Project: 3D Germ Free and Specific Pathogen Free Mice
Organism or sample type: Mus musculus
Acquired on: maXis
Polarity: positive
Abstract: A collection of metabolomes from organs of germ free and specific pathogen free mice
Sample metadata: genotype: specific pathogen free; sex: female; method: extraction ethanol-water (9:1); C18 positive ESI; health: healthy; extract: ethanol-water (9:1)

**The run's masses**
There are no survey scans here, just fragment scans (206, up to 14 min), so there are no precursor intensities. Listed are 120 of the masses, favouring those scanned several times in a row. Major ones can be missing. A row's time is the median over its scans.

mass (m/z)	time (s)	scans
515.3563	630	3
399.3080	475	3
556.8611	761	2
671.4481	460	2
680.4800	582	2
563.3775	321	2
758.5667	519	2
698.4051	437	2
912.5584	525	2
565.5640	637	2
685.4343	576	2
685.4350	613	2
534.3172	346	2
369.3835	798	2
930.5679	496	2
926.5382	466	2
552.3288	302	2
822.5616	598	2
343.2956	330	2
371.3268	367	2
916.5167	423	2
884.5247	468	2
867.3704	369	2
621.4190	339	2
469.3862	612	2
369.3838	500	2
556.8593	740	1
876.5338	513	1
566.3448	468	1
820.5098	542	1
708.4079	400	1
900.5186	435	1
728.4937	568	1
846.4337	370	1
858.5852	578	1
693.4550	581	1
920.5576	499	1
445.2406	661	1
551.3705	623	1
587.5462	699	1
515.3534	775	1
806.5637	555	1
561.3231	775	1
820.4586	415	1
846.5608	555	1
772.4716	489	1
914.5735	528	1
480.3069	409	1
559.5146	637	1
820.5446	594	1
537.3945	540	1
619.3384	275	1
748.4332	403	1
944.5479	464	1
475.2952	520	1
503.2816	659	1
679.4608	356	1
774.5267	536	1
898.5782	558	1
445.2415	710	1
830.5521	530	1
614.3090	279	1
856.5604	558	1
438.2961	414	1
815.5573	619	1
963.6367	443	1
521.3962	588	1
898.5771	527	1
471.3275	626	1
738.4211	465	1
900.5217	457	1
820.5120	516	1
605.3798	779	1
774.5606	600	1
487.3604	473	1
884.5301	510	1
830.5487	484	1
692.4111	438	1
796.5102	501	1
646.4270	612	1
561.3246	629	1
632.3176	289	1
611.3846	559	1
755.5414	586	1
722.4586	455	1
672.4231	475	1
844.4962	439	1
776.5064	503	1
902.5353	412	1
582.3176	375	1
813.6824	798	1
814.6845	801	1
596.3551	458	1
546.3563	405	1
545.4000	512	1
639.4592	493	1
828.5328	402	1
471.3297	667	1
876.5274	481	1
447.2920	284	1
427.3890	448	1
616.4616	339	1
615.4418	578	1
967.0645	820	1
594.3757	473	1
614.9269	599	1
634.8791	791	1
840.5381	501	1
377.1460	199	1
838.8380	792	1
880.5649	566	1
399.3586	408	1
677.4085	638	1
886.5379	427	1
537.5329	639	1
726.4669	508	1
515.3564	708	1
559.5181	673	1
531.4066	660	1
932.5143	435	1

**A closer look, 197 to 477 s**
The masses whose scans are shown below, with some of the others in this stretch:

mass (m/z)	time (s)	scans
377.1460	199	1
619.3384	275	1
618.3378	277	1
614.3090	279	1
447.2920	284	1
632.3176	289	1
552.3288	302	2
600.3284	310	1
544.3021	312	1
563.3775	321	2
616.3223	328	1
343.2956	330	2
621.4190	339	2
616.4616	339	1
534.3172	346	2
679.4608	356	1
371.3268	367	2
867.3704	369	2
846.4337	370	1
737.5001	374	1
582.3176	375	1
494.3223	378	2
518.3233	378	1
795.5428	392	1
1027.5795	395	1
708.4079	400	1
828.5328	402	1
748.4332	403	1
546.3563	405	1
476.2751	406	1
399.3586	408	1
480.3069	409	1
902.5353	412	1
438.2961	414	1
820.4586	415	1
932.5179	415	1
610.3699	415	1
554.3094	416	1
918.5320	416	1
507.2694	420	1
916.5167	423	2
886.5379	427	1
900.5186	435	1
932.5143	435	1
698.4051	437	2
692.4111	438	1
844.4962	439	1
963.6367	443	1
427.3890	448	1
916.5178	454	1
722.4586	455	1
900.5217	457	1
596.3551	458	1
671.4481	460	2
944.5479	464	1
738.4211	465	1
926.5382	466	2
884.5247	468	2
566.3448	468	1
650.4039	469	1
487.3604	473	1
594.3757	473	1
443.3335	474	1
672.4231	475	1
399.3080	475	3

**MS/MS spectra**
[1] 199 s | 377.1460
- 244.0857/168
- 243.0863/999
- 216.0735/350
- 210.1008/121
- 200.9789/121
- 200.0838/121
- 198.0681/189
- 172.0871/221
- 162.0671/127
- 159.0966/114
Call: Tentatively Riboflavin, Cc1cc2nc3c(=O)[nH]c(=O)nc-3n(CC(O)C(O)C(O)CO)c2cc1C (C17H20N4O6, [M+H]+). (p = 0.56).
Annotated peaks:
  172.0871 C10H10N3+
  198.0681 C13H10O2+•
  200.0838 C13H12O2+•
  210.1008 C10H14N2O3+•
  216.0735 C8H12N2O5+•
  244.0857 C16H10N3+
Possible structures for C17H20N4O6 [M+H]+ (probability):
  Riboflavin, Cc1cc2nc3c(=O)[nH]c(=O)nc-3n(CC(O)C(O)C(O)CO)c2cc1C (0.56)
  Cc1ccc2c(nc3c(=O)[nH]c(=O)nc-3n2CC(O)C(O)C(O)CO)c1C (0.09)
  Cc1cc2nc3[nH]c(=O)n(CC(O)C(O)C(O)CO)c(=O)c3nc2cc1C (0.04)
  Cc1cc2nc3c(=O)n(O)c(=O)nc-3n(CC(O)C(O)CCO)c2cc1C (in silico) (0.03)
  none of these (0.28)

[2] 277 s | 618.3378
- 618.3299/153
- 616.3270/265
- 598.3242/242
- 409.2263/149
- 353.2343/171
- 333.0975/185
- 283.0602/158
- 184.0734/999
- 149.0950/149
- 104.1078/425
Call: Tentative composition C30H53NO10P+.

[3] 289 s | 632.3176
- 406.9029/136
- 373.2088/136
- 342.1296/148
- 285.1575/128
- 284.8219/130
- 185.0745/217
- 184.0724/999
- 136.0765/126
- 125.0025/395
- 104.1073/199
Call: Tentative composition C30H51NO11P+. (p = 0.56).
Annotated peaks:
  104.1073 C5H14NO+
  136.0765 C8H10NO+
  285.1575 C14H23NO5+•

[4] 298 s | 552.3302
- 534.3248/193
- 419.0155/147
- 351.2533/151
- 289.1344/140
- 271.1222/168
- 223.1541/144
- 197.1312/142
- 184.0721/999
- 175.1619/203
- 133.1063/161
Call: Tentative composition C26H51NO9P+. A better scan would help confirm this. (p = 0.86).
Annotated peaks:
  197.1312 C8H22O3P+
  223.1541 C10H23O5+
  351.2533 C21H35O4+

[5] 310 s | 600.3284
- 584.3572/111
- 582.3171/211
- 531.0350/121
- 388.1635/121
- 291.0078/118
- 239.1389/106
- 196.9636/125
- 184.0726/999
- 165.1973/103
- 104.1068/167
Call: Composition C30H51NO9P+; not identified further. (p = 0.93). Class: Glycerophospholipids.
Annotated peaks:
  104.1068 C5H14NO+
  388.1635 C18H29O7P+•
  582.3171 C30H49NO8P+ (H2O lost)

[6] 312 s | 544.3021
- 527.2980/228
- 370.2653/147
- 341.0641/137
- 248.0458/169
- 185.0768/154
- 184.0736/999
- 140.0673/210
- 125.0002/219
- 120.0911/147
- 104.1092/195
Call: Tentative formulas, best first: C29H42N3O7+ 0.16.

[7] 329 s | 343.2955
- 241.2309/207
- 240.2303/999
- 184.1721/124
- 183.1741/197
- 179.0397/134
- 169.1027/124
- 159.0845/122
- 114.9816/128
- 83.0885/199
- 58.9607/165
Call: Tentative composition C19H39N2O3+.

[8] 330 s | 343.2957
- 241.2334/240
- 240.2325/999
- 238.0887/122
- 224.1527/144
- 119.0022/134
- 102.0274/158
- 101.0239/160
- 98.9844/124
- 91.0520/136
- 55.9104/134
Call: Tentative composition C19H39N2O3+. Some main peaks are unassigned, so the spectrum may be mixed.

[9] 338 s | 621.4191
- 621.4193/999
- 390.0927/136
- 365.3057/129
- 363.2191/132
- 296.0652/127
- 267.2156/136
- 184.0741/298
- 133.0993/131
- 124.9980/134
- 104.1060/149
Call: Small ions: 104.1060 C5H14NO+.

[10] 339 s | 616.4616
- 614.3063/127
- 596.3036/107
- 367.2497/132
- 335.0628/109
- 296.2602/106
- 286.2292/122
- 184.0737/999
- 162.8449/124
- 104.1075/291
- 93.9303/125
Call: Small ions: 104.1075 C5H14NO+. Tentative formulas, best first: C34H66NO6S+ 0.09.

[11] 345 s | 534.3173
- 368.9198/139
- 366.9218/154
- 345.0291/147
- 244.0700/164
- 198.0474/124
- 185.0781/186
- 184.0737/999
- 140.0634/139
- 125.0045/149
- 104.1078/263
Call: Tentative composition C26H49NO8P+.

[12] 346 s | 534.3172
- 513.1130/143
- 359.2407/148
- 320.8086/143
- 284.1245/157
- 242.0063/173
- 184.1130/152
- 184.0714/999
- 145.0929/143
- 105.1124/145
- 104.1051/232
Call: Tentative composition C26H49NO8P+.

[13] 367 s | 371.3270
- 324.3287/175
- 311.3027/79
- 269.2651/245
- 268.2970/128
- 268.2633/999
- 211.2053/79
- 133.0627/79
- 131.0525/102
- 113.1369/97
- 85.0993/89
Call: Composition C21H43N2O3+; not identified further. (p = 0.96).
Annotated peaks:
  211.2053 C14H27O+
  268.2633 C17H34NO+

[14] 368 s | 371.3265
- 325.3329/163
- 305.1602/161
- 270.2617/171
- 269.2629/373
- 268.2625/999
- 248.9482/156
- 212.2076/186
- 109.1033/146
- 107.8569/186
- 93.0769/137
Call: Tentative composition C21H43N2O3+. Some main peaks are unassigned, so the spectrum may be mixed.

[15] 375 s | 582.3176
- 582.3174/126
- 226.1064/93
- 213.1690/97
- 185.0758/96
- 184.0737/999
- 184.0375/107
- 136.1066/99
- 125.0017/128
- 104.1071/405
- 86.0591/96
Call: Tentative composition C30H49NO8P+. (p = 0.87).
Annotated peaks:
  86.0591 C4H8NO+
  104.1071 C5H14NO+
  184.0375 C4H11NO5P+
  226.1064 C11H16NO4+
  582.3174 C30H49NO8P+ precursor

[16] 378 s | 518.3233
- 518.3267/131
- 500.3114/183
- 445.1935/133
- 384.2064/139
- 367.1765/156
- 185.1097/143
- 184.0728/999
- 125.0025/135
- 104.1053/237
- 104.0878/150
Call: Ion C26H49NO7P+, likely [M+H]+ of C26H48NO7P; structure open. (p = 0.78).
Annotated peaks:
  384.2064 C20H33O5P+•
  500.3114 C26H47NO6P+ (H2O lost)
  518.3267 C26H49NO7P+ precursor

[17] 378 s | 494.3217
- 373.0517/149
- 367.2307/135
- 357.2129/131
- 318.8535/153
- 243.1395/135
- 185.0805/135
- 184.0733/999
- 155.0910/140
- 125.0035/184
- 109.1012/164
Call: Tentative composition C24H49NO7P+.

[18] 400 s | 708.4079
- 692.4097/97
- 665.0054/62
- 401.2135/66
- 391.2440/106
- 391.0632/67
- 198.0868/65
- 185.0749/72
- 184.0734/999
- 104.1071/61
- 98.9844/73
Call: Small ions: 104.1071 C5H14NO+.

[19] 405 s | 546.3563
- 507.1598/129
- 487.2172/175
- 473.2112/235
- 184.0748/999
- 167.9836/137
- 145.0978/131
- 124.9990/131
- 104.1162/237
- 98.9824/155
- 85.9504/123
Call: Tentative composition C28H53NO7P+.

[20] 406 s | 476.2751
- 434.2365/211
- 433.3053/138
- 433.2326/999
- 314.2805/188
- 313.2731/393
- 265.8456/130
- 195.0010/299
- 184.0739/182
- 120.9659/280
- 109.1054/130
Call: Probably LPE 16:0, C21H44NO7P, as [M+Na]+.

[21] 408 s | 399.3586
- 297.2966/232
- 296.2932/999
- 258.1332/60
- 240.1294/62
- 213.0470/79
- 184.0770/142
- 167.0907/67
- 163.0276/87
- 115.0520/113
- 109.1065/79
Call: Tentative composition C23H47N2O3+. (p = 0.65).
Annotated peaks:
  296.2932 C19H38NO+
Possible structures for C23H46N2O3 [M+H]+ (probability):
  pendecamaine, CCCCCCCCCCCCCCCC(=O)NCCC[N+](C)(C)CC(=O)[O-] (0.50)
  none of these (0.50)

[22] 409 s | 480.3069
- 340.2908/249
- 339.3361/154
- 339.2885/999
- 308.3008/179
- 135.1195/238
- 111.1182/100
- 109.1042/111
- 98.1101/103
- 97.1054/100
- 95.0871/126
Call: Composition C23H47NO7P+; not identified further.

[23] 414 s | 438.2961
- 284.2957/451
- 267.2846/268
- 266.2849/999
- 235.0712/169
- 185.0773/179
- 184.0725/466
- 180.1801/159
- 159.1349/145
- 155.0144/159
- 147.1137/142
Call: Composition C21H45NO6P+; not identified further. A better scan would help confirm this.

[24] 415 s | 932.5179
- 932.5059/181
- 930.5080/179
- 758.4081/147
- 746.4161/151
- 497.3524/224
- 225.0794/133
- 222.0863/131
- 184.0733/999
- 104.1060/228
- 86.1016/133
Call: Small ions: 104.1060 C5H14NO+.

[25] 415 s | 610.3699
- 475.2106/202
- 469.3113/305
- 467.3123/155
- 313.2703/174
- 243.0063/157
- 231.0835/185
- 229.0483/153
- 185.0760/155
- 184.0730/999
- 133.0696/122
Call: Tentative composition C29H57NO10P+.

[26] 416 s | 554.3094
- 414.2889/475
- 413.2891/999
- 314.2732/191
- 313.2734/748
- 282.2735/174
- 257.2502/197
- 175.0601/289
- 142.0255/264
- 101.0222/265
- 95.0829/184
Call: Tentative composition C25H49NO10P+. (p = 0.75).
Annotated peaks:
  142.0255 C2H9NO4P+
  175.0601 C7H11O5+
  313.2734 C19H37O3+
  413.2891 C23H41O6+

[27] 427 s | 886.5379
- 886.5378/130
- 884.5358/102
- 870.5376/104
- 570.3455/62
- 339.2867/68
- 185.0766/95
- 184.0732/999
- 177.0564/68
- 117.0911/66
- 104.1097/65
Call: Tentative composition C46H81NO13P+. A better scan would help confirm this. (p = 0.62).
Annotated peaks:
  117.0911 C6H13O2+

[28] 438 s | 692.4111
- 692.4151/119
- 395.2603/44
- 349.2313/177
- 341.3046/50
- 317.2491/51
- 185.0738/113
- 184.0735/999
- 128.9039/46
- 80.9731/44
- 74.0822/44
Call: Probably PC 26:3;O3, C34H62NO11P, as [M+H]+. A better scan would help confirm this. (p = 0.73).
Annotated peaks:
  80.9731 H2O3P+
  317.2491 C21H33O2+
  341.3046 C21H41O3+
  692.4151 C34H63NO11P+ precursor

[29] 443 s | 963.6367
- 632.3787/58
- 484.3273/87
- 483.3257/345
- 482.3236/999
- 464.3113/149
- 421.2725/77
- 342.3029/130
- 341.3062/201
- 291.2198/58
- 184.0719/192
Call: Tentative composition C46H97N2O14P2+. A better scan would help confirm this. (p = 0.72).
Annotated peaks:
  464.3113 C23H47NO6P+

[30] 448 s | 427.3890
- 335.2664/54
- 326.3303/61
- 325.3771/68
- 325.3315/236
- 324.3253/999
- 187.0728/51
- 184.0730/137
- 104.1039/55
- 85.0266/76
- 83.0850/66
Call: Ion C25H51N2O3+, likely [M+H]+ of C25H50N2O3; structure open. (p = 0.81).
Annotated peaks:
  83.0850 C6H11+
  324.3253 C21H42NO+
Possible structures for C25H50N2O3 [M+H]+ (probability):
  carboxymethyl-dimethyl-[3-(octadecanoylamino)propyl]azanium, CCCCCCCCCCCCCCCCCC(=O)NCCC[N+](C)(C)CC(=O)[O-] (0.38)
  CC(C)CCCCCCCCCCCCCCC(=O)NCCC[N+](C)(C)CC(=O)[O-] (0.07)
  none of these (0.55)

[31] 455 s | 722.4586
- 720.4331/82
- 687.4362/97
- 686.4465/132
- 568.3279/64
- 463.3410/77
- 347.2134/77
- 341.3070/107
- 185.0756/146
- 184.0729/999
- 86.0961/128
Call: Tentative composition C36H69NO11P+. (p = 0.75). Class: Glycerophospholipids.
Annotated peaks:
  86.0961 C5H12N+
  463.3410 C28H47O5+
  568.3279 C26H51NO10P+

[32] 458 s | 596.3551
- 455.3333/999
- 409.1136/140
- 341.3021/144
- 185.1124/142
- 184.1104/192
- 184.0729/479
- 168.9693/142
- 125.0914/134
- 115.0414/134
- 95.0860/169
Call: Composition C28H55NO10P+; not identified further. A better scan would help confirm this.

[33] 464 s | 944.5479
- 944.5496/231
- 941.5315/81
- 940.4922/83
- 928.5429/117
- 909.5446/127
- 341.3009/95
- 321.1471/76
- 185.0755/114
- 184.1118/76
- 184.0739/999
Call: Tentative composition C48H83NO15P+. Another ion of the same compound would help confirm this. (p = 0.57).
Annotated peaks:
  184.1118 C13H14N+
  944.5496 C48H83NO15P+ precursor

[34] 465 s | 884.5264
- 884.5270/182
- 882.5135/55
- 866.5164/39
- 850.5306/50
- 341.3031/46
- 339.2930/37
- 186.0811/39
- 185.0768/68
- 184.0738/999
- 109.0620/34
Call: Tentative composition C46H79NO13P+. (p = 0.79).
Annotated peaks:
  341.3031 C21H41O3+
  884.5270 C46H79NO13P+ precursor

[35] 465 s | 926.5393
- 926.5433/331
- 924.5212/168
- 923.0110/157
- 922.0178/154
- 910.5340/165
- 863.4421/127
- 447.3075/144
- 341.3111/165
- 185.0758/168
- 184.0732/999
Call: Tentative composition C48H81NO14P+.

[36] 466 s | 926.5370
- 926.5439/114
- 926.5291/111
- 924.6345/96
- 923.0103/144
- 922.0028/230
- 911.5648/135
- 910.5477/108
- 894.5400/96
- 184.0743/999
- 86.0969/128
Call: Tentative composition C48H81NO14P+. (p = 0.79).
Annotated peaks:
  86.0969 C5H12N+
  926.5291 C48H81NO14P+ precursor
  926.5439 C48H81NO14P+ precursor

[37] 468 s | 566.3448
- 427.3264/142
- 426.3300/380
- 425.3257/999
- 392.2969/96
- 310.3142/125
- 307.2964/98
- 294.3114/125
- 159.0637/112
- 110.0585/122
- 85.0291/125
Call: Precursor loses C2H8NO4P to 425.3257. Small ions: 85.0291 C4H5O2+.

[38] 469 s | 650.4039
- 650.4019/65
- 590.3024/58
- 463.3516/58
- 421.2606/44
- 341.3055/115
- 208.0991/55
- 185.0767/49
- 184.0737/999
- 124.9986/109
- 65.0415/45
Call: Tentative composition C32H61NO10P+. (p = 0.57).
Annotated peaks:
  341.3055 C21H41O3+
  650.4019 C32H61NO10P+ precursor

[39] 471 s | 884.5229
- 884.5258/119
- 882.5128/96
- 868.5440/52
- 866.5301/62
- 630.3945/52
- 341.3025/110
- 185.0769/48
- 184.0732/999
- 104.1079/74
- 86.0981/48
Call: Tentative composition C46H79NO13P+. A better scan would help confirm this. (p = 0.75).
Annotated peaks:
  104.1079 C5H14NO+
  884.5258 C46H79NO13P+ precursor

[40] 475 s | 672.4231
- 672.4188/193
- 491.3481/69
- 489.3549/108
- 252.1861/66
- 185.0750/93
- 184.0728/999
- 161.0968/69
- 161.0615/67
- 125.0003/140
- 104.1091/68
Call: Tentative composition C35H63NO9P+. (p = 0.63).
Annotated peaks:
  125.0003 C2H6O4P+
  161.0968 C11H13O+
  489.3549 C30H49O5+
  491.3481 C26H52O6P+
  672.4188 C35H63NO9P+ precursor

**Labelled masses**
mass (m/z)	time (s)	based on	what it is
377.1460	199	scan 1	tentatively Riboflavin, C17H20N4O6 [M+H]+
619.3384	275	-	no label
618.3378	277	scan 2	tentatively C30H53NO10P+
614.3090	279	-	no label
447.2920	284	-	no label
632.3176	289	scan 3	tentatively C30H51NO11P+
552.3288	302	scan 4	tentatively C26H51NO9P+
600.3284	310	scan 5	C30H51NO9P+
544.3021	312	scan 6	no label
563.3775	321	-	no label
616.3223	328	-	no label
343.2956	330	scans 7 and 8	tentatively C19H39N2O3+
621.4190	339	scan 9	no label
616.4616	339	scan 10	no label
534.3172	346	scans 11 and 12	tentatively C26H49NO8P+
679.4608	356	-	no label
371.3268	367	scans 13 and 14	C21H43N2O3+
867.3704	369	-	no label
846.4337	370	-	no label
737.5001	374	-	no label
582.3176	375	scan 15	tentatively C30H49NO8P+
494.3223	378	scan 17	tentatively C24H49NO7P+
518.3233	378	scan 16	probably C26H48NO7P [M+H]+
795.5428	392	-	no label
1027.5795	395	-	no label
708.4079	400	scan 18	no label
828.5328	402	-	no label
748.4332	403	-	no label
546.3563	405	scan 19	tentatively C28H53NO7P+
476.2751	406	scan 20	likely LPE 16:0, C21H44NO7P [M+Na]+
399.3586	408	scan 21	tentatively C23H47N2O3+
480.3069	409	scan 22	probably C23H47NO7P+
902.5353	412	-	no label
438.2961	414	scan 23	probably C21H45NO6P+
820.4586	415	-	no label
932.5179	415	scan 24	no label
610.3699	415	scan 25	tentatively C29H57NO10P+
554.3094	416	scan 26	tentatively C25H49NO10P+
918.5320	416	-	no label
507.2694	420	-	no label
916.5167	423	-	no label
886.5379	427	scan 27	tentatively C46H81NO13P+
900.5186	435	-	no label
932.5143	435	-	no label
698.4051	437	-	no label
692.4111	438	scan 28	likely PC 26:3;O3, C34H62NO11P [M+H]+
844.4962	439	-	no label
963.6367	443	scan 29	tentatively C46H97N2O14P2+
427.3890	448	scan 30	probably C25H50N2O3 [M+H]+
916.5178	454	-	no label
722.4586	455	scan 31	tentatively C36H69NO11P+
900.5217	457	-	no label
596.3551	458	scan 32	probably C28H55NO10P+
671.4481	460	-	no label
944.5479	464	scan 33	tentatively C48H83NO15P+
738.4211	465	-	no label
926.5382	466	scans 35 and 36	tentatively C48H81NO14P+
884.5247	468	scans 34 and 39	tentatively C46H79NO13P+
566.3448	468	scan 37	no label
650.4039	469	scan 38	tentatively C32H61NO10P+
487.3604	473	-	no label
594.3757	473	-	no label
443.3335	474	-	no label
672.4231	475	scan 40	tentatively C35H63NO9P+
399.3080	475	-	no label